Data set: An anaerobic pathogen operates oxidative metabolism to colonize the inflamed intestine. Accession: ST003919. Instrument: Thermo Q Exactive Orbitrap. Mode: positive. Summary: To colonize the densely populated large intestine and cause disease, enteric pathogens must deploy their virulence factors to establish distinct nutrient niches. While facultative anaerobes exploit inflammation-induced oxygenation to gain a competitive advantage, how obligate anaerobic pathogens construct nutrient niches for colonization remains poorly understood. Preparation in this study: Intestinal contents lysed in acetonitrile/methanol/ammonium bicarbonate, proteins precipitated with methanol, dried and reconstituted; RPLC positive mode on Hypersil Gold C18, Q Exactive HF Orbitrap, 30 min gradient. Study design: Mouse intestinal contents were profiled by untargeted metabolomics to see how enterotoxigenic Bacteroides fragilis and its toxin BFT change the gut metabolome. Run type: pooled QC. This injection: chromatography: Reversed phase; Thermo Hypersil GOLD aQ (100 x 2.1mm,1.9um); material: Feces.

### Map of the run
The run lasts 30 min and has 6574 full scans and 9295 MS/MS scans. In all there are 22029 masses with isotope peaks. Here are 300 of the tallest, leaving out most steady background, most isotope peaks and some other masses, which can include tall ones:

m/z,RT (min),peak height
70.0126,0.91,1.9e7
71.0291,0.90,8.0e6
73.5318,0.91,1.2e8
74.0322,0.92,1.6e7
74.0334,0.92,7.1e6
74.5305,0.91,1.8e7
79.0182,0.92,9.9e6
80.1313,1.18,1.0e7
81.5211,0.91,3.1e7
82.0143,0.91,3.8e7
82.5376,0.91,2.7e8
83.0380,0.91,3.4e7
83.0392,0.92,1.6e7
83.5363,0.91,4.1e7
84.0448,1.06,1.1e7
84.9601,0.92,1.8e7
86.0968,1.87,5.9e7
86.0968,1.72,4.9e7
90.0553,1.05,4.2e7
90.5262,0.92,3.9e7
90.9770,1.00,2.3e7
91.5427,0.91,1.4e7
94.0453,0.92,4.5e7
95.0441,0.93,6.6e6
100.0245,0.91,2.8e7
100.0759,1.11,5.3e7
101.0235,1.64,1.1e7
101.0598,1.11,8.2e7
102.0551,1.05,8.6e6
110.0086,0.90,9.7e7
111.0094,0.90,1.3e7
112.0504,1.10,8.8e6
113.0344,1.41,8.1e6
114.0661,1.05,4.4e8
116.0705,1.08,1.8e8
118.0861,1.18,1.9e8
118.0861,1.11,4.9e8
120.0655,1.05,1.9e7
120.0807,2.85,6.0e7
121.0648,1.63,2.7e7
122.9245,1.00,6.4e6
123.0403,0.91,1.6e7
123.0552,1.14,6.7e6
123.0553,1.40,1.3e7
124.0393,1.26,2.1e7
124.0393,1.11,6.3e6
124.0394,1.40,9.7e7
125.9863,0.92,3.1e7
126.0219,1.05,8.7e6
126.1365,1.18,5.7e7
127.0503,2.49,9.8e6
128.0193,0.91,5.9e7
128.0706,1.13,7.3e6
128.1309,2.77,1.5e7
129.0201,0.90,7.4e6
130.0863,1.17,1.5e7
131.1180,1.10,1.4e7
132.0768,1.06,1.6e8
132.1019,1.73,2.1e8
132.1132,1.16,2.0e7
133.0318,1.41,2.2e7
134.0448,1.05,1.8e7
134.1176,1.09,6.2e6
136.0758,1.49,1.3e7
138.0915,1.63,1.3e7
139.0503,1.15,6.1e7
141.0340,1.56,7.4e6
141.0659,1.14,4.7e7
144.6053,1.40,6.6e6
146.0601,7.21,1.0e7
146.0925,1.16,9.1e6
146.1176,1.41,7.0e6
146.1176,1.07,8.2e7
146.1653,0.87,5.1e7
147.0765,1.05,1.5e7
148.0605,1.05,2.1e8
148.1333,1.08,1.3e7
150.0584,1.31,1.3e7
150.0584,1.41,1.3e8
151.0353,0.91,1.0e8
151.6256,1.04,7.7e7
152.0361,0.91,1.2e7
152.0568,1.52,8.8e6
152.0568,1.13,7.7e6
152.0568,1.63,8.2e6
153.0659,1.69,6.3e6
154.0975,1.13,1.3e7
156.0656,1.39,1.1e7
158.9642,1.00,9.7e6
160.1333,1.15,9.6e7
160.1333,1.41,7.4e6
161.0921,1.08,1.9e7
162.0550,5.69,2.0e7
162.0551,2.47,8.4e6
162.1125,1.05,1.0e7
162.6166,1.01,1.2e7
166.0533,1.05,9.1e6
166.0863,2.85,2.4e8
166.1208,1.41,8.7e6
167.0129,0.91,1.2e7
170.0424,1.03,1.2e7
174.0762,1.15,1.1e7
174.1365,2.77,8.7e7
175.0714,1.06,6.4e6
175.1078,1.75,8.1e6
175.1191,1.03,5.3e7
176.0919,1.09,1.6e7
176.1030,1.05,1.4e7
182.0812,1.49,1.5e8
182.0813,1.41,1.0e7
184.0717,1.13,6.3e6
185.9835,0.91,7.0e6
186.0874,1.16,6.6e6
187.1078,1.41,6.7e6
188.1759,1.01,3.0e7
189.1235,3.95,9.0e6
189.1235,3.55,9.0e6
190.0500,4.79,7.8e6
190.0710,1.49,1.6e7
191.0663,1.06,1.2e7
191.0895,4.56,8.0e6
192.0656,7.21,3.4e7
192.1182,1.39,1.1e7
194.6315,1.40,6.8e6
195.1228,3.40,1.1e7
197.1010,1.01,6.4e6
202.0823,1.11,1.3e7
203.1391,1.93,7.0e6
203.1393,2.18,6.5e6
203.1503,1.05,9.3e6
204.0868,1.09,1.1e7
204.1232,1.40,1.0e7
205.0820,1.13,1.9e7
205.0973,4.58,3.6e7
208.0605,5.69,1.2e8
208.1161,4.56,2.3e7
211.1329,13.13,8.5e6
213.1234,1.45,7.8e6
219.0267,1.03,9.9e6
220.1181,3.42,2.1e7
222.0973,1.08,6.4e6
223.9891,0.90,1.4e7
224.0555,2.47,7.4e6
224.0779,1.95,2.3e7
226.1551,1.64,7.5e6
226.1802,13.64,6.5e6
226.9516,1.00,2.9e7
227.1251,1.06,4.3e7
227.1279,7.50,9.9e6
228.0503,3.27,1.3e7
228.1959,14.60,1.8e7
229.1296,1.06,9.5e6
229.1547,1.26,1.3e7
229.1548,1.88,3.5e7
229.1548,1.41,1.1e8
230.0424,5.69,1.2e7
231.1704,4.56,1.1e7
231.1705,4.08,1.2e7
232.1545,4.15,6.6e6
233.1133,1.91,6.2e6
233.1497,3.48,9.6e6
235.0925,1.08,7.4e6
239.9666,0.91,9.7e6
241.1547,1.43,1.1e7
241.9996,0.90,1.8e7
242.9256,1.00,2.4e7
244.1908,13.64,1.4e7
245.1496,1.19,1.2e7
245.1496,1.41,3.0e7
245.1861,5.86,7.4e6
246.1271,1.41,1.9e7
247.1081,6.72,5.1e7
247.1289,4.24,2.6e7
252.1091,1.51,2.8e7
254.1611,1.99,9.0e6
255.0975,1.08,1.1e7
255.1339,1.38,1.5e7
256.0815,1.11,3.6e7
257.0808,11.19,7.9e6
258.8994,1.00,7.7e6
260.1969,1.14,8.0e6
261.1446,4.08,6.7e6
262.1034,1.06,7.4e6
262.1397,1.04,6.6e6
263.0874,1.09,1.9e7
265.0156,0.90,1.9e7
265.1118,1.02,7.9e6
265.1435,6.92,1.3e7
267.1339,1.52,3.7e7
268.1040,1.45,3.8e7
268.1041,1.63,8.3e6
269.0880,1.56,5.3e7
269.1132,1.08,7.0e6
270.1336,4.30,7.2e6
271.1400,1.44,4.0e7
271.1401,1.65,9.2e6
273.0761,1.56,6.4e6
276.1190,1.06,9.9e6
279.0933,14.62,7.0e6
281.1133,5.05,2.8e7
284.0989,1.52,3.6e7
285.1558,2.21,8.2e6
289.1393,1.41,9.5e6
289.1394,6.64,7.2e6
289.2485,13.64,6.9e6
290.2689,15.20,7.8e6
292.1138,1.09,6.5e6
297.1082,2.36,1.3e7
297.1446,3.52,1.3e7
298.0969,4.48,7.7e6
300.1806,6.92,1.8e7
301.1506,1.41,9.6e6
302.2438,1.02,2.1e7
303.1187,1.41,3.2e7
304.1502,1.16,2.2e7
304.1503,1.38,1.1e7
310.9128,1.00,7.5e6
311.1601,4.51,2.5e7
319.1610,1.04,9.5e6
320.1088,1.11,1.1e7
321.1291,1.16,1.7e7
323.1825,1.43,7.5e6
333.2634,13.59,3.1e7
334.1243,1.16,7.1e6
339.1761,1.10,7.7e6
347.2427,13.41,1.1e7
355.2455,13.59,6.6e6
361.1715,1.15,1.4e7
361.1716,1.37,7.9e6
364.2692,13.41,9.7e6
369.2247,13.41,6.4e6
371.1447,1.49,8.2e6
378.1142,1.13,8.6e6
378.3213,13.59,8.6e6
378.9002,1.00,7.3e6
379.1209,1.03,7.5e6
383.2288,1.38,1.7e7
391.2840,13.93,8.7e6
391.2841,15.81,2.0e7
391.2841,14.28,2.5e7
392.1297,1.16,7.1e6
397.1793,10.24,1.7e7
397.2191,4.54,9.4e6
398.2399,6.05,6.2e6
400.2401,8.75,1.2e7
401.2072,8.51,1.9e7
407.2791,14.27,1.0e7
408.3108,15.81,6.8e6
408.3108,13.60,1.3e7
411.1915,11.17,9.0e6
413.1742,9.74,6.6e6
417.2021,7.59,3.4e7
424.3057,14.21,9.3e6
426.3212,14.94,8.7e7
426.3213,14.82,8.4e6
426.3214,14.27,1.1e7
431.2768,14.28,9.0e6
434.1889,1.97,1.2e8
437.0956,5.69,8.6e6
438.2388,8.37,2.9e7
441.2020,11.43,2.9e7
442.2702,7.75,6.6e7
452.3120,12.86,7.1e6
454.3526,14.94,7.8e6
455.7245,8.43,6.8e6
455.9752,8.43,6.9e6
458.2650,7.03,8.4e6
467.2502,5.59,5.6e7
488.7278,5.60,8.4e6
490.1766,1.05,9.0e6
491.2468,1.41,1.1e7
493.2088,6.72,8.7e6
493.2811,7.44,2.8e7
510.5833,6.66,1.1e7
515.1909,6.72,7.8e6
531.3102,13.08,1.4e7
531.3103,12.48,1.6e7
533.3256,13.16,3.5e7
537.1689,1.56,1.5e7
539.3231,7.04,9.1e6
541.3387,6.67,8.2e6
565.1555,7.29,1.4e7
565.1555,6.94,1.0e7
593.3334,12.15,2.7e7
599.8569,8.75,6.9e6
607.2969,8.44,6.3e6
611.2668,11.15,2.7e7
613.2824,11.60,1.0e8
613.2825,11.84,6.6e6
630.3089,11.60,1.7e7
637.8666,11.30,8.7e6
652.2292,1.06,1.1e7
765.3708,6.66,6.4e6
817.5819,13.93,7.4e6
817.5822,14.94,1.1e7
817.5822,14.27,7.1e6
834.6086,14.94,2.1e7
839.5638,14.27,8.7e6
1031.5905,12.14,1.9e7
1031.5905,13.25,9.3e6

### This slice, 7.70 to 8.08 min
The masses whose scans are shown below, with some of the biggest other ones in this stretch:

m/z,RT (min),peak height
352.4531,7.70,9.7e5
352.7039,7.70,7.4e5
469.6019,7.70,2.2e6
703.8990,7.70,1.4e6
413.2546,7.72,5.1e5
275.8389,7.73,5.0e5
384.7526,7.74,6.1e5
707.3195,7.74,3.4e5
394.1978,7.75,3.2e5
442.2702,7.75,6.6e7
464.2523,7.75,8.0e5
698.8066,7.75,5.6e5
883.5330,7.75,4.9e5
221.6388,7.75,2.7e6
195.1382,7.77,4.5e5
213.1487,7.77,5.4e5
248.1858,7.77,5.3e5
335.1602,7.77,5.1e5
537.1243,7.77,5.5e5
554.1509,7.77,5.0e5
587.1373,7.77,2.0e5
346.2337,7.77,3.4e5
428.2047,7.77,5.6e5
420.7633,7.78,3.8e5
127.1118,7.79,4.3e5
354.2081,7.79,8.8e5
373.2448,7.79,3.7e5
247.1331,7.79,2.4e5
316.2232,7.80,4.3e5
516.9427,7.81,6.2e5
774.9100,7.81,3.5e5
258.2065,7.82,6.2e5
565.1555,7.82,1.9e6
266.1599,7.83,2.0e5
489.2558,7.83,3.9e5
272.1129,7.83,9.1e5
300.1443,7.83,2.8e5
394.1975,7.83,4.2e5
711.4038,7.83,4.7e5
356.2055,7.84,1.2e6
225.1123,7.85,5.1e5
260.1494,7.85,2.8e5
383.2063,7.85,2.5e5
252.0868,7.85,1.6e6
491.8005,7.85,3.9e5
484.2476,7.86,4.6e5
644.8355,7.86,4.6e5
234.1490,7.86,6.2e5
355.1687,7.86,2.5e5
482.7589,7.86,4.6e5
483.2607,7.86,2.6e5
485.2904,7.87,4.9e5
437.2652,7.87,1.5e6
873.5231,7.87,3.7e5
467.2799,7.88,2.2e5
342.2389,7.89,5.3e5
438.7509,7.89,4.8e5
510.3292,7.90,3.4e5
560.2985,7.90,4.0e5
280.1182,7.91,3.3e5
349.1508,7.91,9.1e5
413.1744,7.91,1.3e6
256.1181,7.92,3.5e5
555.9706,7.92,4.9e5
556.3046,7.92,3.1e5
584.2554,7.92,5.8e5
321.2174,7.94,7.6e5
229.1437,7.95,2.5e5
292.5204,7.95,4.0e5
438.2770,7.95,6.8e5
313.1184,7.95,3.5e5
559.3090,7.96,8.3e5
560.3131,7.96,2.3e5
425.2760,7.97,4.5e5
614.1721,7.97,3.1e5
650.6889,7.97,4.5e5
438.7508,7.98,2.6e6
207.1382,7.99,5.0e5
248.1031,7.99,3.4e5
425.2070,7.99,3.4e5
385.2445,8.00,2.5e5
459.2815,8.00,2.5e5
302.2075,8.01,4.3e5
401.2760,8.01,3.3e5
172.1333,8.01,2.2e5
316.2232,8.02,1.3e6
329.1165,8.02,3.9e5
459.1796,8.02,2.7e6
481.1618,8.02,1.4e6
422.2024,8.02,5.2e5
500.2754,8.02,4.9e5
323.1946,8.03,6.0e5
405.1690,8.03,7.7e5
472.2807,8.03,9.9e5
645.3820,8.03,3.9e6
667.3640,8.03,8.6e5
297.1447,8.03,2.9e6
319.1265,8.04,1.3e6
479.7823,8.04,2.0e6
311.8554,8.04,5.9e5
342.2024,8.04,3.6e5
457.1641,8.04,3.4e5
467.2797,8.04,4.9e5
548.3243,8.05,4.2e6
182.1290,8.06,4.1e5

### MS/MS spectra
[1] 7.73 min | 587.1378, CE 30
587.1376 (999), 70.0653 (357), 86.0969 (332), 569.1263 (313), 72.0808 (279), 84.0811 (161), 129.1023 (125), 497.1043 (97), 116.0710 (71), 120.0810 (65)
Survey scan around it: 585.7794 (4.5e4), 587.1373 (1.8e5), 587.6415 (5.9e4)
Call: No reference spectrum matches. Formula: undetermined. Fragments with one fitting formula: 129.1023 C6H13N2O+, 120.0810 C8H10N+, 116.0710 C5H10NO2+, 86.0969 C5H12N+, 84.0811 C5H10N+, 72.0808 C4H10N+, 70.0653 C4H8N+. Commonly read as 120.0810 (phenylalanine immonium), 86.0969 (leucine or isoleucine immonium), 84.0811 (lysine or pipecolate immonium), though other structures fit.

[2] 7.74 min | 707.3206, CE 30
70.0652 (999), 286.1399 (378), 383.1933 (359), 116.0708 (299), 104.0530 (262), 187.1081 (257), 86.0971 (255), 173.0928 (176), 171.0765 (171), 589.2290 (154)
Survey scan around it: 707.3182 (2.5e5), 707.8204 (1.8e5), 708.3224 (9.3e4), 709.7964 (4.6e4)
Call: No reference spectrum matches. Formula: undetermined. Fragments with one fitting formula: 173.0928 C7H13N2O3+, 171.0765 C7H11N2O3+, 116.0708 C5H10NO2+, 70.0652 C4H8N+. Commonly read as 70.0652 (proline immonium), though other structures fit.

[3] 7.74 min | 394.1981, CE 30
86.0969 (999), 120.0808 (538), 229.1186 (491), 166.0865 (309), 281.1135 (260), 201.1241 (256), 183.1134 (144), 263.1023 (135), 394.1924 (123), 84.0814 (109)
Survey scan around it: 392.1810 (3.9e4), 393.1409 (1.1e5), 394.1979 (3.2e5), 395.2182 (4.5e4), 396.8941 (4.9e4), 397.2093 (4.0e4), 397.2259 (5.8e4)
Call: Likely formula C19H27N3O6 ([M+H]+, ion C19H28N3O6+). Confidence 0.99.
Annotated peaks: 84.0814: C5H10N+; 86.0969: C5H12N+; 120.0808: C8H10N+; 166.0865: C9H12NO2+; 183.1134: C9H15N2O2+; 201.1241: C9H17N2O3+; 229.1186: C10H17N2O4+; 263.1023: C13H15N2O4+; 281.1135: C13H17N2O5+

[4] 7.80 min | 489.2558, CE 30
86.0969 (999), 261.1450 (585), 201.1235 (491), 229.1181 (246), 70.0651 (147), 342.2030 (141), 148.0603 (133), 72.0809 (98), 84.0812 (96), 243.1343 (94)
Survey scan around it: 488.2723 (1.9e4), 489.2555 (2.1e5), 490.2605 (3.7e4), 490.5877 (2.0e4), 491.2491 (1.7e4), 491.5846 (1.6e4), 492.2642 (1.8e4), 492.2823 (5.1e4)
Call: Likely formula C21H36N4O9 ([M+H]+, ion C21H37N4O9+). Confidence 0.99.
Annotated peaks: 70.0651: C4H8N+; 72.0809: C4H10N+; 84.0812: C5H10N+; 86.0969: C5H12N+; 148.0603: C5H10NO4+; 201.1235: C9H17N2O3+; 229.1181: C10H17N2O4+; 243.1343: C11H19N2O4+; 261.1450: C11H21N2O5+; 342.2030: C16H28N3O5+

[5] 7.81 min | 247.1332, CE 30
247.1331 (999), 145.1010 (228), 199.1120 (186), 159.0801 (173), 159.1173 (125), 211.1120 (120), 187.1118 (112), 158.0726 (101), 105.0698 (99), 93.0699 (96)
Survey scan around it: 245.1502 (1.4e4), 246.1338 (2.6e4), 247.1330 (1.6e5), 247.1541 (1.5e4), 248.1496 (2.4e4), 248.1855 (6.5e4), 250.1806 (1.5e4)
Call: Precursor ion composition C15H19O3+; no structure assigned.
Annotated peaks: 93.0699: C7H9+; 105.0698: C8H9+; 145.1010: C11H13+; 158.0726: C11H10O+•; 159.0801: C11H11O+ loss of C4H8O2; 159.1173: C12H15+ loss of C3H4O3; 187.1118: C13H15O+ loss of C2H4O2; 199.1120: C14H15O+ loss of CH4O2; 211.1120: C15H15O+ loss of 2 H2O; 247.1331: C15H19O3+ (precursor)

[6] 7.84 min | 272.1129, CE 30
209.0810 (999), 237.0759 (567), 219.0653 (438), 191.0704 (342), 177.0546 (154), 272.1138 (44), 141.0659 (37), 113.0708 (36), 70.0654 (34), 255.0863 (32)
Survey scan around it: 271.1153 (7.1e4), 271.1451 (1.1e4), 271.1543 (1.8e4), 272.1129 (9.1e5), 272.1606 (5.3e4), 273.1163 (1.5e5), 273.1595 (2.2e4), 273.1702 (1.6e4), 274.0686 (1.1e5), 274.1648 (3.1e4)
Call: Composition C12H18NO6+; not identified further. Confidence 1.00. Likely class: Phenylpropanoic acids.
Annotated peaks: 177.0546: C10H9O3+; 191.0704: C11H11O3+; 209.0810: C11H13O4+ loss of CH5NO2; 219.0653: C12H11O4+ loss of 2 H2O + NH3; 237.0759: C12H13O5+ loss of H2O + NH3; 272.1138: C12H18NO6+ (precursor)

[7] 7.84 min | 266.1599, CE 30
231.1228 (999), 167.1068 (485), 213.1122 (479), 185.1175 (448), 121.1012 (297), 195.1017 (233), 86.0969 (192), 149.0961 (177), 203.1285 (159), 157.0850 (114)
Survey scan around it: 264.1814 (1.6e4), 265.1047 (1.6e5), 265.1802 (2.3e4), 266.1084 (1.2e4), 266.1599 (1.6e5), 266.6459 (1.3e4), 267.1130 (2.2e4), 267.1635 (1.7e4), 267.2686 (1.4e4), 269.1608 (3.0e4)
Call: Composition C11H24NO6+; not identified further. Confidence 1.00.
Annotated peaks: 121.1012: C9H13+; 149.0961: C10H13O+; 167.1068: C10H15O2+; 185.1175: C10H17O3+; 195.1017: C11H15O3+; 203.1285: C10H19O4+ loss of CH5NO2; 213.1122: C11H17O4+ loss of 2 H2O + NH3; 231.1228: C11H19O5+ loss of H2O + NH3

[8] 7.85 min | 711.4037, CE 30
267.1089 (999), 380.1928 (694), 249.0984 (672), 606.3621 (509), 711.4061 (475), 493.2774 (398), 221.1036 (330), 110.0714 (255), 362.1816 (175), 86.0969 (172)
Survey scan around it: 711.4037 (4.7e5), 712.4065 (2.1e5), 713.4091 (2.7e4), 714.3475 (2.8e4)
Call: Likely formula C32H54N8O10 ([M+H]+, ion C32H55N8O10+). Confidence 0.98.
Annotated peaks: 86.0969: C5H12N+; 110.0714: C5H8N3+; 221.1036: C10H13N4O2+; 249.0984: C11H13N4O3+; 267.1089: C11H15N4O4+; 606.3621: C29H48N7O7+; 711.4061: C32H55N8O10+ (precursor)

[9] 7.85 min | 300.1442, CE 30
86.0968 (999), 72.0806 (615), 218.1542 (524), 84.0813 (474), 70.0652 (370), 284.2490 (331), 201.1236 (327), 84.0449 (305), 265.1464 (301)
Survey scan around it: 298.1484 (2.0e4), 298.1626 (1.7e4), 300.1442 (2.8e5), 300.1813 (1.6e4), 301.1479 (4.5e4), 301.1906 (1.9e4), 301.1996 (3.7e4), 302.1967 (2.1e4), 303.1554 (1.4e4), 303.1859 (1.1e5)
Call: Best ion formula, uncertain: C14H22NO6+. Confidence 0.51.
Annotated peaks: 70.0652: C4H8N+; 72.0806: C4H10N+; 84.0449: C4H6NO+; 84.0813: C5H10N+; 86.0968: C5H12N+

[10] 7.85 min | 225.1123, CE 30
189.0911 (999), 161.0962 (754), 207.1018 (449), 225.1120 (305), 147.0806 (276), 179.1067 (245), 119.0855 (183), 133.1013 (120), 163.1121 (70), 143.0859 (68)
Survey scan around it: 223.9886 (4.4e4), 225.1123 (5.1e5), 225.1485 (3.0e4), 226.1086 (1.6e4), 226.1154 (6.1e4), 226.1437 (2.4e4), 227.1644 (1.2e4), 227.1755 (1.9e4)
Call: Composition C12H17O4+; not identified further. Confidence 1.00.
Annotated peaks: 119.0855: C9H11+; 133.1013: C10H13+ loss of C2H4O4; 143.0859: C11H11+; 147.0806: C10H11O+ loss of C2H6O3; 161.0962: C11H13O+ loss of CH2O2 + H2O; 163.1121: C11H15O+ loss of CH2O3; 179.1067: C11H15O2+ loss of CH2O2; 189.0911: C12H13O2+ loss of 2 H2O; 207.1018: C12H15O3+ loss of H2O; 225.1120: C12H17O4+ (precursor)

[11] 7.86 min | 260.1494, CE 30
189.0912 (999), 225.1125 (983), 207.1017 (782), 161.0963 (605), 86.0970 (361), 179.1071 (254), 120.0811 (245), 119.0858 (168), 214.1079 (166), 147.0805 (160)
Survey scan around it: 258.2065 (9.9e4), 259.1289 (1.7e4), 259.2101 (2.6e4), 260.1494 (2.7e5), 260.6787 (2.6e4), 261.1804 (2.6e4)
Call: Composition C12H22NO5+; not identified further. Confidence 1.00.
Annotated peaks: 119.0858: C9H11+; 147.0805: C10H11O+; 161.0963: C11H13O+; 179.1071: C11H15O2+; 189.0912: C12H13O2+; 207.1017: C12H15O3+ loss of 2 H2O + NH3; 214.1079: C10H16NO4+ loss of C2H6O; 225.1125: C12H17O4+ loss of H2O + NH3

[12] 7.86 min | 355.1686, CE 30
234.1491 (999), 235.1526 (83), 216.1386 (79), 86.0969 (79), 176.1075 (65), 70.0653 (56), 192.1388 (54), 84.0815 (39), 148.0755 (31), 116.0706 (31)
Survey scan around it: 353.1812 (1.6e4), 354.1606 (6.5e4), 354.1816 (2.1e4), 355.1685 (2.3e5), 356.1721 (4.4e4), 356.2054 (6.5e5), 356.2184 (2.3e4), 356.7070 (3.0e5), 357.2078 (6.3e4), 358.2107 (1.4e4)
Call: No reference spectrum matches. Tentative formulas, best first: C17H27N2O4S+, score 0.81. If C17H27N2O4S+: fragment formulas: 234.1491 C14H20NO2+, 216.1386 C14H18NO+, 192.1388 C12H18NO+, 176.1075 C11H14NO+, 86.0969 C5H12N+, 70.0653 C4H8N+.

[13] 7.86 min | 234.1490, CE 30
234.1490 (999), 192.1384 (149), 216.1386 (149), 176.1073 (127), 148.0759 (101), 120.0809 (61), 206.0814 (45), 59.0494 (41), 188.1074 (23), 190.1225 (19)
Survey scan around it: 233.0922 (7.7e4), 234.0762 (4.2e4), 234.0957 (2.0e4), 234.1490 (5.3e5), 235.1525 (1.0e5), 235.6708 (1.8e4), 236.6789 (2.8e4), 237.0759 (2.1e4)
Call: Composition C14H20NO2+; not identified further. Confidence 0.97.
Annotated peaks: 59.0494: C3H7O+; 120.0809: C8H10N+; 148.0759: C9H10NO+ loss of C5H10O; 176.1073: C11H14NO+ loss of C3H6O; 188.1074: C12H14NO+ loss of C2H6O; 190.1225: C12H16NO+ loss of C2H4O; 192.1384: C12H18NO+ loss of C2H2O; 216.1386: C14H18NO+ loss of H2O; 234.1490: C14H20NO2+ (precursor)

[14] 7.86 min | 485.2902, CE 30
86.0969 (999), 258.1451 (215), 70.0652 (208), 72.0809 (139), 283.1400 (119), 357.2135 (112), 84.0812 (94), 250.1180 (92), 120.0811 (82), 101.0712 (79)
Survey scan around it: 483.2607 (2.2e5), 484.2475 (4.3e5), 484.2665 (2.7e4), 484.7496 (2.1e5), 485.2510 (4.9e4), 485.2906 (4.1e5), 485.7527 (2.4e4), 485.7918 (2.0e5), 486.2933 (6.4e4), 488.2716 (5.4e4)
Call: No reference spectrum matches. Formula: undetermined. Fragments with one fitting formula: 120.0811 C8H10N+, 101.0712 C4H9N2O+, 86.0969 C5H12N+, 84.0812 C5H10N+, 72.0809 C4H10N+, 70.0652 C4H8N+. Commonly read as 86.0969 (leucine or isoleucine immonium), 70.0652 (proline immonium), though other structures fit. The spectrum may be mixed.

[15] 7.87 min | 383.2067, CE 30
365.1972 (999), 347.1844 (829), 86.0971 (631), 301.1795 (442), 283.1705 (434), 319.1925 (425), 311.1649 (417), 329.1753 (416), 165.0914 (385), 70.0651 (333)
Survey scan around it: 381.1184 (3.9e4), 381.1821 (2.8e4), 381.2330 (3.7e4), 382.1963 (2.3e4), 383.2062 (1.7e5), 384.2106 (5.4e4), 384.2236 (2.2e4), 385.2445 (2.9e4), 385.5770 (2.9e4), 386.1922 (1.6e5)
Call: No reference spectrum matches. Formula: undetermined. Neutral losses: H2O to 365.1972, 3 H2O to 329.1753. Fragments with one fitting formula: 165.0914 C10H13O2+, 70.0651 C4H8N+. Commonly read as 70.0651 (proline immonium), though other structures fit.

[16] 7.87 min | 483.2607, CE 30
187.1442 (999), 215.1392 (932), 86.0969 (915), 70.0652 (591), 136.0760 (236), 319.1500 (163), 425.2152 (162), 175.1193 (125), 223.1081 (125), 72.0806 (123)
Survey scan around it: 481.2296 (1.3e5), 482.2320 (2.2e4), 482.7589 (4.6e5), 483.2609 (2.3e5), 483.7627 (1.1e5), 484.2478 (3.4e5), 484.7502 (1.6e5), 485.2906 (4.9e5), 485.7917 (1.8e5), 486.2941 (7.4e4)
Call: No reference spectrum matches. Tentative formulas, best first: C26H35N4O5+, score 0.09. Fragments with one fitting formula: 136.0760 C8H10NO+, 86.0969 C5H12N+, 72.0806 C4H10N+, 70.0652 C4H8N+. Commonly read as 136.0760 (tyrosine immonium), 86.0969 (leucine or isoleucine immonium), 70.0652 (proline immonium), though other structures fit. The spectrum may be mixed.

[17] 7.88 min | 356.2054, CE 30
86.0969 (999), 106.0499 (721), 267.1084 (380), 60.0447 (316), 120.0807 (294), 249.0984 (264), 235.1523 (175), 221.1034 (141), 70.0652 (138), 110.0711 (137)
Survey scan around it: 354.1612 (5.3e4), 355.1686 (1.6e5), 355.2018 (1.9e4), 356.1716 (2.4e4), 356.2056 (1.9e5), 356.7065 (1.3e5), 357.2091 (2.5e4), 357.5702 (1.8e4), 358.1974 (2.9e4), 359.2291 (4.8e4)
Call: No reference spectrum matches. Formula: undetermined. Fragments with one fitting formula: 120.0807 C8H10N+, 110.0711 C5H8N3+, 106.0499 C3H8NO3+, 86.0969 C5H12N+, 70.0652 C4H8N+, 60.0447 C2H6NO+. Commonly read as 120.0807 (phenylalanine immonium), 86.0969 (leucine or isoleucine immonium), though other structures fit.

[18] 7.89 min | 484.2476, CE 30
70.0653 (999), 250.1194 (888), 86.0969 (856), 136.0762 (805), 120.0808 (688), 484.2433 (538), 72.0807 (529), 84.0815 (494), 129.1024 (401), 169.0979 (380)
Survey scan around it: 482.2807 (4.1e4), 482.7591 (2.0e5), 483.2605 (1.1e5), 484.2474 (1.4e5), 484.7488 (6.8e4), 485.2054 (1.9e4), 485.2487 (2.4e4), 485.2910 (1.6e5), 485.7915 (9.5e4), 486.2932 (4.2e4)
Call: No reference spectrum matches. Tentative formulas, best first: C23H38N3O6S+, score 0.37. Fragments with one fitting formula: 136.0762 C8H10NO+, 129.1024 C6H13N2O+, 120.0808 C8H10N+, 86.0969 C5H12N+, 72.0807 C4H10N+, 70.0653 C4H8N+. Commonly read as 136.0762 (tyrosine immonium), 120.0808 (phenylalanine immonium), 86.0969 (leucine or isoleucine immonium), though other structures fit.

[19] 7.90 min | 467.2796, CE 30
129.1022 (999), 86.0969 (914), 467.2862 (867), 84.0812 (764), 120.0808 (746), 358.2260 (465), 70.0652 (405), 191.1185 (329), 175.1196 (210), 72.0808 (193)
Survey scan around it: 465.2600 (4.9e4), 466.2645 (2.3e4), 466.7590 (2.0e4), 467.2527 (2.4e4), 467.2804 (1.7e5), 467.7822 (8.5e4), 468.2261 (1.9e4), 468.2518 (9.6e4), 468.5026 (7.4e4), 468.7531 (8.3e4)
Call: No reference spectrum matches. Formula: undetermined. Fragments with one fitting formula: 129.1022 C6H13N2O+, 120.0808 C8H10N+, 86.0969 C5H12N+, 84.0812 C5H10N+, 72.0808 C4H10N+, 70.0652 C4H8N+. Commonly read as 120.0808 (phenylalanine immonium), 86.0969 (leucine or isoleucine immonium), 84.0812 (lysine or pipecolate immonium), though other structures fit.

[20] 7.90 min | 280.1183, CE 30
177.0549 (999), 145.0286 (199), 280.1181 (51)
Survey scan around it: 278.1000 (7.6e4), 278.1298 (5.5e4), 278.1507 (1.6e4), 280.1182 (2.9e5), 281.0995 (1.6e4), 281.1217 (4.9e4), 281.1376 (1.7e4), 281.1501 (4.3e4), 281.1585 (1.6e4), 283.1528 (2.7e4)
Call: Composition C14H18NO5+; not identified further. Confidence 0.96.
Annotated peaks: 145.0286: C9H5O2+; 177.0549: C10H9O3+; 280.1181: C14H18NO5+ (precursor)

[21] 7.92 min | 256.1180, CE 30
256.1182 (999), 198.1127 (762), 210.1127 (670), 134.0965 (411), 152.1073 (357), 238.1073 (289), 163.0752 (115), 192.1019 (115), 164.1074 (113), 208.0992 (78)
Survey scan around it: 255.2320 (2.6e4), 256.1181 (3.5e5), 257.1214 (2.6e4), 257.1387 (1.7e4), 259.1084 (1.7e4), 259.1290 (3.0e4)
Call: Likely formula C12H17NO5 ([M+H]+, ion C12H18NO5+). Confidence 0.97.
Annotated peaks: 134.0965: C9H12N+; 152.1073: C9H14NO+; 163.0752: C10H11O2+ loss of C2H7NO3; 164.1074: C10H14NO+ loss of C2H4O4; 192.1019: C11H14NO2+ loss of CH2O2 + H2O; 198.1127: C10H16NO3+ loss of C2H2O2; 210.1127: C11H16NO3+ loss of CH2O2; 238.1073: C12H16NO4+ loss of H2O; 256.1182: C12H18NO5+ (precursor)

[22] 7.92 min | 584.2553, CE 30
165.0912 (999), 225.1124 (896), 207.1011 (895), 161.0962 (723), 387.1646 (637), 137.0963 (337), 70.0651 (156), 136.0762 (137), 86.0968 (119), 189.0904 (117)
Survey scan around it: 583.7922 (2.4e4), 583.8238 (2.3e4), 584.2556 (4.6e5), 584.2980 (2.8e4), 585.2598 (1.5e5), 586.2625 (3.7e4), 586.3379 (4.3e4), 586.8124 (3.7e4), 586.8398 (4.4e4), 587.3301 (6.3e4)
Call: Likely formula C24H38O15 ([M+NH4]+, ion C24H42NO15+). Confidence 0.94.
Annotated peaks: 137.0963: C9H13O+; 161.0962: C11H13O+; 165.0912: C10H13O2+; 189.0904: C12H13O2+; 207.1011: C12H15O3+; 225.1124: C12H17O4+; 387.1646: C18H27O9+
Chance of each structure for C24H38O15 [M+NH4]+: 0.14 CC(=CC=CCC(C)C(O)CC(=O)O)C(=O)OCC1OC(OC2(CO)OC(CO)C(O)C2O)C(O)C(O)C1O; 0.86 not listed

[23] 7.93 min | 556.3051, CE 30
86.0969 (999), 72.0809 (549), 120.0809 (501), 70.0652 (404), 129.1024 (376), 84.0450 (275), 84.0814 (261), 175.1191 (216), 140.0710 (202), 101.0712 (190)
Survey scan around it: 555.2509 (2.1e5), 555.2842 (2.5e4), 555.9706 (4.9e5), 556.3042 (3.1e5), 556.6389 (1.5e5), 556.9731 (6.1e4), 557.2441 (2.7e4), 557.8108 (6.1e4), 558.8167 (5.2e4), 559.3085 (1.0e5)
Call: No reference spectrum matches. Tentative formulas, best first: C27H46N3O7S+, score 0.13. Fragments with one fitting formula: 140.0710 C7H10NO2+, 129.1024 C6H13N2O+, 120.0809 C8H10N+, 101.0712 C4H9N2O+, 86.0969 C5H12N+, 84.0814 C5H10N+, 84.0450 C4H6NO+, 72.0809 C4H10N+, 70.0652 C4H8N+. Commonly read as 120.0809 (phenylalanine immonium), 86.0969 (leucine or isoleucine immonium), 84.0814 (lysine or pipecolate immonium), though other structures fit. The spectrum may be mixed.

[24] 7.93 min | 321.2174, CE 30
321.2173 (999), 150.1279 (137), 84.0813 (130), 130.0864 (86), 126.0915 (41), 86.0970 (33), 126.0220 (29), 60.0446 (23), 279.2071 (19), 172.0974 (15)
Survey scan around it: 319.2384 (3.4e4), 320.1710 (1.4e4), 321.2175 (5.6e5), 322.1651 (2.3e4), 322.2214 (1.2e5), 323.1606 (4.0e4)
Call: Ion C18H29N2O3+; neutral C18H28N2O3, RDBE 6; structure open.
Annotated peaks: 60.0446: C2H6NO+; 84.0813: C5H10N+; 86.0970: C5H12N+; 126.0915: C7H12NO+; 130.0864: C6H12NO2+; 150.1279: C10H16N+; 172.0974: C8H14NO3+; 279.2071: C16H27N2O2+ loss of C2H2O; 321.2173: C18H29N2O3+ (precursor)

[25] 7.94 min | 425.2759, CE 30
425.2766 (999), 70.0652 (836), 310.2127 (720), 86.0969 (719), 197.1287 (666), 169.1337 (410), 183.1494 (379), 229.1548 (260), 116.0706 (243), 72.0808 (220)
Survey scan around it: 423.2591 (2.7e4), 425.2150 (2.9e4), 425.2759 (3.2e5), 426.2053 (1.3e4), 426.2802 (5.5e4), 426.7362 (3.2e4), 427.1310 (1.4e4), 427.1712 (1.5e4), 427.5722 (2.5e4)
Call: Likely formula C21H36N4O5 ([M+H]+, ion C21H37N4O5+). Confidence 0.99.
Annotated peaks: 70.0652: C4H8N+; 72.0808: C4H10N+; 86.0969: C5H12N+; 116.0706: C5H10NO2+; 169.1337: C9H17N2O+; 183.1494: C10H19N2O+; 197.1287: C10H17N2O2+; 229.1548: C11H21N2O3+; 310.2127: C16H28N3O3+; 425.2766: C21H37N4O5+ (precursor)
Chance of each structure for C21H36N4O5 [M+H]+: 0.12 CCC(C)C(NC(=O)C1CCCN1C(=O)C(N)C(C)C)C(=O)N1CCCC1C(=O)O (in silico); 0.88 not listed

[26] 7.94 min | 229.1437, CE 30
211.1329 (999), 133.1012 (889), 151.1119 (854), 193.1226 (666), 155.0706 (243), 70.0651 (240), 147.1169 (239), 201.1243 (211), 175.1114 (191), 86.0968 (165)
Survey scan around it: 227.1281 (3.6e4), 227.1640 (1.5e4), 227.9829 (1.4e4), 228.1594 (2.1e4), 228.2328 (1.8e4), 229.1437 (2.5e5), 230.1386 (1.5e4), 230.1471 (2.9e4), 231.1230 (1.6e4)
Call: Level 4: C12H20O4 | [M+H]+.
Annotated peaks: 133.1012: C10H13+; 147.1169: C11H15+; 151.1119: C10H15O+ loss of C2H6O3; 155.0706: C8H11O3+ loss of C4H10O; 175.1114: C12H15O+ loss of 3 H2O; 193.1226: C12H17O2+ loss of 2 H2O; 211.1329: C12H19O3+ loss of H2O

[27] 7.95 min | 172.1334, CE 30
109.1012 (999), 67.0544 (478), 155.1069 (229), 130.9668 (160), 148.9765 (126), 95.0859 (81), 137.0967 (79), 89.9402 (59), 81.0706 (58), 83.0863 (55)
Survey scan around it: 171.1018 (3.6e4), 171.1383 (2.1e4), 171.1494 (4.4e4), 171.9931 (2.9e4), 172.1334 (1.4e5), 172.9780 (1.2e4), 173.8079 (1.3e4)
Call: Composition C9H18NO2+; not identified further. Confidence 1.00.
Annotated peaks: 67.0544: C5H7+; 81.0706: C6H9+ loss of C3H9NO2; 83.0863: C6H11+ loss of C3H7NO2; 95.0859: C7H11+ loss of C2H7NO2; 109.1012: C8H13+ loss of CH5NO2; 137.0967: C9H13O+ loss of H2O + NH3; 155.1069: C9H15O2+ loss of NH3

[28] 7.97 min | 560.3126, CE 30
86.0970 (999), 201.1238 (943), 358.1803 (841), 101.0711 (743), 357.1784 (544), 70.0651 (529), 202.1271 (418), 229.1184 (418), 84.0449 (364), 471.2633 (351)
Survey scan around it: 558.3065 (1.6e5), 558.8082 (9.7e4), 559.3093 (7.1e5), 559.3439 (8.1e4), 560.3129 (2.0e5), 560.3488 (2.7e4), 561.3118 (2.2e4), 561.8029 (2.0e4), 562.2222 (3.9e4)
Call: Likely formula C24H42N6O9 ([M+H]+, ion C24H43N6O9+). The selected precursor is its M+1 isotope peak. Confidence 0.76.

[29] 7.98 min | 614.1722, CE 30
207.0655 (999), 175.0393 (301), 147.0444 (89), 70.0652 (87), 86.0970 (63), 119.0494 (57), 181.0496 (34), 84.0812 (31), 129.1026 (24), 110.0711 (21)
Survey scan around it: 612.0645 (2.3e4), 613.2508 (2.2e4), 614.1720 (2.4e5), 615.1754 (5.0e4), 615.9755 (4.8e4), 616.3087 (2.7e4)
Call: Composition C26H32NO16+; not identified further. Confidence 0.94.
Annotated peaks: 119.0494: C8H7O+; 147.0444: C9H7O2+; 175.0393: C10H7O3+; 207.0655: C11H11O4+

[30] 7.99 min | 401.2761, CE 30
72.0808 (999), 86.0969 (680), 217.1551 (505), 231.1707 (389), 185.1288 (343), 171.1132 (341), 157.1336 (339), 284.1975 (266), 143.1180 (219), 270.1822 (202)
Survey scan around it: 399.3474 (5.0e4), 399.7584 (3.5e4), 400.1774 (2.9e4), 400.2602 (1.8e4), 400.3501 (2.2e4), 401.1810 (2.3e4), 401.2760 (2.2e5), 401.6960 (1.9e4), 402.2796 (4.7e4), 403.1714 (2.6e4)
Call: Likely formula C19H36N4O5 ([M+H]+, ion C19H37N4O5+). Confidence 0.95. Likely class: Polypeptides.
Annotated peaks: 72.0808: C4H10N+; 86.0969: C5H12N+; 143.1180: C7H15N2O+; 157.1336: C8H17N2O+; 171.1132: C8H15N2O2+; 185.1288: C9H17N2O2+; 217.1551: C10H21N2O3+; 231.1707: C11H23N2O3+; 270.1822: C13H24N3O3+; 284.1975: C14H26N3O3+
Chance of each structure for C19H36N4O5 [M+H]+: 0.29 CCC(C)C(NC(=O)C(C)N)C(=O)NC(C(=O)NC(C(=O)O)C(C)C)C(C)C; 0.03 CC(C)CC(NC(=O)C(C)N)C(=O)NC(C(=O)NC(C(=O)O)C(C)C)C(C)C (in silico); 0.68 not listed

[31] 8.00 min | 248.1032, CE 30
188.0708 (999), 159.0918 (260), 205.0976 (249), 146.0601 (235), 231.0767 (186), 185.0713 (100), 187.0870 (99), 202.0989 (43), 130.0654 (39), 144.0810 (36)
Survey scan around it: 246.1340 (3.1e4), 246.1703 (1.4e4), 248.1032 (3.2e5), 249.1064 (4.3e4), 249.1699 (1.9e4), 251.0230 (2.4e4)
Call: [M+H]+ of C12H13N3O3; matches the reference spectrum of NC(=O)NC(Cc1c[nH]c2ccccc12)C(=O)O.
Annotated peaks: 130.0654: C9H8N+ indolylmethyl (quinolinium); 144.0810: C10H10N+; 146.0601: C9H8NO+; 159.0918: C10H11N2+ tryptophan immonium; 185.0713: C11H9N2O+ loss of CH5NO2; 187.0870: C11H11N2O+ loss of CH3NO2; 188.0708: C11H10NO2+ (piece *C(Cc1c[nH]c2ccccc12)C(=O)O); 205.0976: C11H13N2O2+ loss of HNCO; 231.0767: C12H11N2O3+ loss of NH3

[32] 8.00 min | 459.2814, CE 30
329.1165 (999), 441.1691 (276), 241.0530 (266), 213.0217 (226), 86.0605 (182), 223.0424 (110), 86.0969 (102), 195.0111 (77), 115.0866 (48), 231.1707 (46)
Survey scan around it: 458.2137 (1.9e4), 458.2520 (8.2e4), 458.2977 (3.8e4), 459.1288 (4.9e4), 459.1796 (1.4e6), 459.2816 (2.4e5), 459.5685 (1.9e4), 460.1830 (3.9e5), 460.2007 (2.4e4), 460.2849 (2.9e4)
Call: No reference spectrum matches. Formula: undetermined. Fragments with one fitting formula: 86.0969 C5H12N+, 86.0605 C4H8NO+. The spectrum may be mixed.

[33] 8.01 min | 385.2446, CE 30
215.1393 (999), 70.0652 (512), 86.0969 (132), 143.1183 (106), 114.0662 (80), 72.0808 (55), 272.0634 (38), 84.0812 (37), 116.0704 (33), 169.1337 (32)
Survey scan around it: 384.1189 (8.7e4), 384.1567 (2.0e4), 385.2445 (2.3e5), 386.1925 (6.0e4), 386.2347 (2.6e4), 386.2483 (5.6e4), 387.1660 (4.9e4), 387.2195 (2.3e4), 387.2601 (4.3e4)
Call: Likely formula C18H32N4O5 ([M+H]+, ion C18H33N4O5+). Confidence 0.99. Likely class: Polypeptides.
Annotated peaks: 70.0652: C4H8N+; 72.0808: C4H10N+; 86.0969: C5H12N+; 114.0662: C4H8N3O+; 143.1183: C7H15N2O+; 215.1393: C10H19N2O3+
Chance of each structure for C18H32N4O5 [M+H]+: 0.13 CCC(C)C(NC(=O)CN)C(=O)N1CCCC1C(=O)NC(C(=O)O)C(C)C (in silico); 0.05 CC(C)CC(NC(=O)CN)C(=O)N1CCCC1C(=O)NC(C(=O)O)C(C)C (in silico); 0.82 not listed

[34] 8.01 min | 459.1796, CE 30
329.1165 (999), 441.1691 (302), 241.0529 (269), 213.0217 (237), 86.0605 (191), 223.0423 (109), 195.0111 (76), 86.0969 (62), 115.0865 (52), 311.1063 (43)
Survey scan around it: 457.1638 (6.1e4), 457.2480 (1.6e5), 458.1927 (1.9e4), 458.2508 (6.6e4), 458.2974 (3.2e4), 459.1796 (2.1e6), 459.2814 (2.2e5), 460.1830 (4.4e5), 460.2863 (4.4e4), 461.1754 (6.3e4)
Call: Likely formula C20H30N2O8S ([M+H]+, ion C20H31N2O8S+). Confidence 0.97.
Annotated peaks: 86.0605: C4H8NO+; 86.0969: C5H12N+; 115.0865: C5H11N2O+; 195.0111: C9H7O3S+; 213.0217: C9H9O4S+; 223.0423: C11H11O3S+; 241.0529: C11H13O4S+; 311.1063: C14H19N2O4S+; 329.1165: C14H21N2O5S+; 441.1691: C20H29N2O7S+ loss of H2O

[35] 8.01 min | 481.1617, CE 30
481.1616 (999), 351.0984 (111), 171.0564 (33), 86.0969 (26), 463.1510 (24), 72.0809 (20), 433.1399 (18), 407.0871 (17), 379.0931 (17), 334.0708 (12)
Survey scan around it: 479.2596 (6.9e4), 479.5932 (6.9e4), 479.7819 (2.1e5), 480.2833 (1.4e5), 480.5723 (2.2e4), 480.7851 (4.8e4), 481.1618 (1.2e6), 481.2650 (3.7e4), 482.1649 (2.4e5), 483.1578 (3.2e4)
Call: Comes out with scan 34, and together they fit one molecule, C20H30N2O8S, as [M+H]+ there and [M+Na]+ here. The ion is then C20H30N2NaO8S+.
Annotated peaks: 72.0809: C4H10N+; 86.0969: C5H12N+; 351.0984: C14H20N2NaO5S+; 379.0931: C15H20N2NaO6S+; 433.1399: C19H26N2NaO6S+ loss of CH4O2; 463.1510: C20H28N2NaO7S+ loss of H2O; 481.1616: C20H30N2NaO8S+ (precursor)

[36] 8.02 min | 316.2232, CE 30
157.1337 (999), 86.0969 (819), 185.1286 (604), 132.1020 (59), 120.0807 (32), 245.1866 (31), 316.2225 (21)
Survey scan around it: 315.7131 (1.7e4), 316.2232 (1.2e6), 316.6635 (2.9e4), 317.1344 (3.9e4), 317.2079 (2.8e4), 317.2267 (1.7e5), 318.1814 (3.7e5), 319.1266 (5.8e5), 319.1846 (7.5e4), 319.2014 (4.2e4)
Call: Likely formula C15H29N3O4 ([M+H]+, ion C15H30N3O4+). Confidence 0.99.
Annotated peaks: 86.0969: C5H12N+; 132.1020: C6H14NO2+; 157.1337: C8H17N2O+; 185.1286: C9H17N2O2+; 316.2225: C15H30N3O4+ (precursor)
Chance of each structure for C15H29N3O4 [M+H]+: 0.08 Ala-Ile-Ile, CCC(C)C(NC(=O)C(NC(=O)C(C)N)C(C)CC)C(=O)O; 0.06 Ala-Ile-Leu, CCC(C)C(NC(=O)C(C)N)C(=O)NC(CC(C)C)C(=O)O; 0.05 Ala-Leu-Ile, CCC(C)C(NC(=O)C(CC(C)C)NC(=O)C(C)N)C(=O)O; 0.03 Ala-Leu-Leu, CC(C)CC(NC(=O)C(CC(C)C)NC(=O)C(C)N)C(=O)O; 0.78 not listed

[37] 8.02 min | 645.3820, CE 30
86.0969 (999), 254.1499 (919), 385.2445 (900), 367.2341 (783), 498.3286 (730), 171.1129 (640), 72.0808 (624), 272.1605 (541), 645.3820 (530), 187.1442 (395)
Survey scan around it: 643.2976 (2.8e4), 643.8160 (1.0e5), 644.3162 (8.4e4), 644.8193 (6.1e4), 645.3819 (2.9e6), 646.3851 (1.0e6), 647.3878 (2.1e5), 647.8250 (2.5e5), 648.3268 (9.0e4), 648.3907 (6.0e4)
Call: Likely formula C29H52N6O10 ([M+H]+, ion C29H53N6O10+). Confidence 0.75.
Annotated peaks: 72.0808: C4H10N+; 86.0969: C5H12N+; 171.1129: C8H15N2O2+; 187.1442: C9H19N2O2+; 254.1499: C12H20N3O3+; 272.1605: C12H22N3O4+; 645.3820: C29H53N6O10+ (precursor)

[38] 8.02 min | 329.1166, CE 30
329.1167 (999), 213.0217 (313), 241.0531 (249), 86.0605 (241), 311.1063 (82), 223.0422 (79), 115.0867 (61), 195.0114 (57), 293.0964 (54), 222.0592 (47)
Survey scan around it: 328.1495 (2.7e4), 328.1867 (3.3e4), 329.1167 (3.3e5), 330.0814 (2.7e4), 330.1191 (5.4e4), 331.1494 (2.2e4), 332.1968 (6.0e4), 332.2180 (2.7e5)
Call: Appears at about the same time as scan 34, whose fragments include this mass, so it may be a piece formed before the scan. Without that clue: Best ion formula, uncertain: C14H21N2O5S+. Confidence 0.58.
Annotated peaks: 86.0605: C4H8NO+; 115.0867: C5H11N2O+; 195.0114: C9H7O3S+; 213.0217: C9H9O4S+; 222.0592: C11H12NO2S+; 223.0422: C11H11O3S+; 241.0531: C11H13O4S+ loss of C3H8N2O; 293.0964: C14H17N2O3S+ loss of 2 H2O; 311.1063: C14H19N2O4S+ loss of H2O; 329.1167: C14H21N2O5S+ (precursor)

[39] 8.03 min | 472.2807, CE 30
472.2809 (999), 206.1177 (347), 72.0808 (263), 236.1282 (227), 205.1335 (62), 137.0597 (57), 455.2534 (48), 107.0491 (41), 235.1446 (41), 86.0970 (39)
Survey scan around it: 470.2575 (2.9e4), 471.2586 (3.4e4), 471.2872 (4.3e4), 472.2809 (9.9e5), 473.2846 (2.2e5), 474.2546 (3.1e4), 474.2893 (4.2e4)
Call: Likely formula C26H37N3O5 ([M+H]+, ion C26H38N3O5+). Confidence 0.94.
Annotated peaks: 72.0808: C4H10N+; 86.0970: C5H12N+; 107.0491: C7H7O+; 137.0597: C8H9O2+; 205.1335: C12H17N2O+; 206.1177: C12H16NO2+; 235.1446: C13H19N2O2+; 236.1282: C13H18NO3+; 455.2534: C26H35N2O5+ loss of NH3; 472.2809: C26H38N3O5+ (precursor)
Chance of each structure for C26H37N3O5 [M+H]+: 0.12 COc1cc(CCC(=O)NCCCN(CCCCN)C(=O)CCc2ccc(O)cc2)ccc1O (in silico); 0.05 COc1cc(CCC(=O)N(CCCCN)CCCNC(=O)CCc2ccc(O)cc2)ccc1O (in silico); 0.83 not listed

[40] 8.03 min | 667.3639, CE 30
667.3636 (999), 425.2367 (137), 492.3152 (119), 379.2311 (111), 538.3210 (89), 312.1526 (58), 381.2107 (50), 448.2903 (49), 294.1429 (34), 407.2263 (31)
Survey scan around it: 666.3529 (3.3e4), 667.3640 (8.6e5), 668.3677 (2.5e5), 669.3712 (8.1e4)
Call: Comes out with scan 37, and together they fit one molecule, C29H52N6O10, as [M+H]+ there and [M+Na]+ here. The ion is then C29H52N6NaO10+.
Annotated peaks: 294.1429: C12H21N3NaO4+; 538.3210: C24H45N5NaO7+; 667.3636: C29H52N6NaO10+ (precursor)

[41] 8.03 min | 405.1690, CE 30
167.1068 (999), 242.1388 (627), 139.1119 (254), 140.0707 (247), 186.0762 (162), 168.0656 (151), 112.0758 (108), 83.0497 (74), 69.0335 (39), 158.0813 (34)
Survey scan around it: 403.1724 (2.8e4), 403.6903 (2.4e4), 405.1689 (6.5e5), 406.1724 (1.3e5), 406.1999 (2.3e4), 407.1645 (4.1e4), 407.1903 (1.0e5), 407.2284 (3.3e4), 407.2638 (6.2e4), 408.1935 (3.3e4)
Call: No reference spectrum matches. Tentative formulas, best first: C17H29N2O7S+, score 0.81. Top candidate: [M+H]+ of C17H28N2O7S. If C17H29N2O7S+: assigned ions: 242.1388 C12H20NO4+, 186.0762 C8H12NO4+, 168.0656 C8H10NO3+, 167.1068 C10H15O2+, 140.0707 C7H10NO2+, 139.1119 C9H15O+, 112.0758 C6H10NO+, 83.0497 C5H7O+.

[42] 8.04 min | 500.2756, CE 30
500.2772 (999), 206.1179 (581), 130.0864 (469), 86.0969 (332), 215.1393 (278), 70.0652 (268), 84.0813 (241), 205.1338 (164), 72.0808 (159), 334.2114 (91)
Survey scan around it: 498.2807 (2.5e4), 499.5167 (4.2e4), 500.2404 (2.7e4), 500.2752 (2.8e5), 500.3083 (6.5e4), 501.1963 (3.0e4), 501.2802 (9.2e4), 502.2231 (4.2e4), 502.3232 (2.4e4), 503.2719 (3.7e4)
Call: Likely formula C27H37N3O6 ([M+H]+, ion C27H38N3O6+). Confidence 0.76.
Annotated peaks: 70.0652: C4H8N+; 72.0808: C4H10N+; 84.0813: C5H10N+; 86.0969: C5H12N+; 130.0864: C6H12NO2+; 205.1338: C12H17N2O+; 206.1179: C12H16NO2+; 215.1393: C10H19N2O3+; 500.2772: C27H38N3O6+ (precursor)
Chance of each structure for C27H37N3O6 [M+H]+: 0.15 O=C(CO)NCCCCN(CCCNC(=O)CCc1ccc(O)cc1)C(=O)CCc1ccc(O)cc1 (in silico); 0.85 not listed

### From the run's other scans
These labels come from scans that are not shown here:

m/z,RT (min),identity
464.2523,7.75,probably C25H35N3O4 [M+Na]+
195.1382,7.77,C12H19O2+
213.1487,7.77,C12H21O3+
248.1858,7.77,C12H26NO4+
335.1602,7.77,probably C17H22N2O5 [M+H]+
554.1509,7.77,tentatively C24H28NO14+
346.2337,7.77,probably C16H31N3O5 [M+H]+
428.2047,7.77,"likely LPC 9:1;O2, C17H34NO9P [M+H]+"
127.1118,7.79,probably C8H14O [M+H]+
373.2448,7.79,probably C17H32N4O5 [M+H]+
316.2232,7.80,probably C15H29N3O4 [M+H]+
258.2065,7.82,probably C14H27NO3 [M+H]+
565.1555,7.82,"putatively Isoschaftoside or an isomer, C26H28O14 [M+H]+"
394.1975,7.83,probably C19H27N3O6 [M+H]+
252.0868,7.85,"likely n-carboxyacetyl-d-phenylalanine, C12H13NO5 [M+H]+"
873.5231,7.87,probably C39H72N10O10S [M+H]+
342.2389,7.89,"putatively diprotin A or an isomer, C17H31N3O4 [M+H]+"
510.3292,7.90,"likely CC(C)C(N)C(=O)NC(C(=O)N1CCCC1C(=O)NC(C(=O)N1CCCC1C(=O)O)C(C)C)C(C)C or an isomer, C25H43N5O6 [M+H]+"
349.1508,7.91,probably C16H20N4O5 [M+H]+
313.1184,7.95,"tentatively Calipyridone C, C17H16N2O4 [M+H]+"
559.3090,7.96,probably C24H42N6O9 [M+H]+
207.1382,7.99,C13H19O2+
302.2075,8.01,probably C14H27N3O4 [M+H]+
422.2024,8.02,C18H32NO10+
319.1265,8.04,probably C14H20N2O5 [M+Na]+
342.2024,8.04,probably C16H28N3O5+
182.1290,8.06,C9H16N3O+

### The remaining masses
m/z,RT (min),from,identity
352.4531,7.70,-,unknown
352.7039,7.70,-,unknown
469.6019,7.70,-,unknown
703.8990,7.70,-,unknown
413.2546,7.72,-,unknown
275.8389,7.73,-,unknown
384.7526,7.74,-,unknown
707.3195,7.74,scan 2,unknown
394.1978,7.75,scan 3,probably C19H27N3O6 [M+H]+
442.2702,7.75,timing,probably [M+H]+ of the molecule that gives 464.2523 (C25H35N3O4)
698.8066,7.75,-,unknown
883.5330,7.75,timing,probably [2M+H]+ of the molecule that gives 464.2523 (C25H35N3O4)
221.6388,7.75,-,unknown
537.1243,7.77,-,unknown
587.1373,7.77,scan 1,unknown
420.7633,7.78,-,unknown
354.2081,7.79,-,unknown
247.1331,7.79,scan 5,C15H19O3+
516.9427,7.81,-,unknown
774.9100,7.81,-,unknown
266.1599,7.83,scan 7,C11H24NO6+
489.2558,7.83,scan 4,probably C21H36N4O9 [M+H]+
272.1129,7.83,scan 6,C12H18NO6+
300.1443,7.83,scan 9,tentatively C14H22NO6+
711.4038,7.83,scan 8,probably C32H54N8O10 [M+H]+
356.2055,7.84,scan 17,unknown
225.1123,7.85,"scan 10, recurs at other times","C12H17O4+ (perhaps background, or a peak's tail)"
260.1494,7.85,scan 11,C12H22NO5+
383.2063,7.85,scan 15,unknown
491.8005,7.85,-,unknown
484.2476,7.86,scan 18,unknown
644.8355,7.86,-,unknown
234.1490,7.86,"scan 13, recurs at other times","C14H20NO2+ (perhaps background, or a peak's tail)"
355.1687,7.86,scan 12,unknown
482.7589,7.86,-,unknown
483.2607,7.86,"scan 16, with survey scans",probably an isotope peak of 482.7589
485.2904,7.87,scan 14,unknown
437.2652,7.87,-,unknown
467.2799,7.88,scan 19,unknown
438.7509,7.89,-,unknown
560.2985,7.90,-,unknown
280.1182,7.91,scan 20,C14H18NO5+
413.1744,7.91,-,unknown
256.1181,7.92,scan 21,probably C12H17NO5 [M+H]+
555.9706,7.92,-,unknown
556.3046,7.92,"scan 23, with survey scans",probably an isotope peak of 555.9706
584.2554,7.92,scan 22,probably C24H38O15 [M+NH4]+
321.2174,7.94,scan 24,C18H29N2O3+
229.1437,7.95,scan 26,probably C12H20O4 [M+H]+
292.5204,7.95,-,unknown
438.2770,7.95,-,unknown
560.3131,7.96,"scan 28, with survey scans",probably an isotope peak of 559.3090
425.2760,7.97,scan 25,probably C21H36N4O5 [M+H]+
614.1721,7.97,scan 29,C26H32NO16+
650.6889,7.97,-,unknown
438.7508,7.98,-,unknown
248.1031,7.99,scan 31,"putatively NC(=O)NC(Cc1c[nH]c2ccccc12)C(=O)O, C12H13N3O3 [M+H]+"
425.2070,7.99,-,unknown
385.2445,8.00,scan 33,probably C18H32N4O5 [M+H]+
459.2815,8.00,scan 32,unknown
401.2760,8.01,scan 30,probably C19H36N4O5 [M+H]+
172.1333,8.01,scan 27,C9H18NO2+
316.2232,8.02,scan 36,probably C15H29N3O4 [M+H]+
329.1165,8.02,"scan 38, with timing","C14H21N2O5S+, probably an in-source fragment of the molecule that gives 459.1796 (C20H30N2O8S)"
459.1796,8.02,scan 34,probably C20H30N2O8S [M+H]+
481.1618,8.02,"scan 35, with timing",probably [M+Na]+ of the molecule that gives 459.1796 (C20H30N2O8S)
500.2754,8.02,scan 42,probably C27H37N3O6 [M+H]+
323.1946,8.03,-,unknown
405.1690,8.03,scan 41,unknown
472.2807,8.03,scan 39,probably C26H37N3O5 [M+H]+
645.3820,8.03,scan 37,probably C29H52N6O10 [M+H]+
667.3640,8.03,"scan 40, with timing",probably [M+Na]+ of the molecule that gives 645.3820 (C29H52N6O10)
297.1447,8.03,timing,probably [M+H]+ of the molecule that gives 319.1265 (C14H20N2O5)
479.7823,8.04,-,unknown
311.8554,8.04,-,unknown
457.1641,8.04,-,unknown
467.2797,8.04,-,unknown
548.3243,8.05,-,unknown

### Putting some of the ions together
- At 7.75 min, 3 masses probably come from one molecule, C25H35N3O4: 464.2523 [M+Na]+, 442.2702 [M+H]+ and 883.5330 [2M+H]+.
- At 8.02 min, 3 masses probably come from one molecule, C20H30N2O8S: 459.1796 [M+H]+, 481.1618 [M+Na]+ and 329.1165 fragment.
- At 8.03 min, 2 masses probably come from one molecule, C29H52N6O10: 645.3820 [M+H]+ and 667.3640 [M+Na]+.
- At 8.04 min, 2 masses probably come from one molecule, C14H20N2O5: 319.1265 [M+Na]+ and 297.1447 [M+H]+.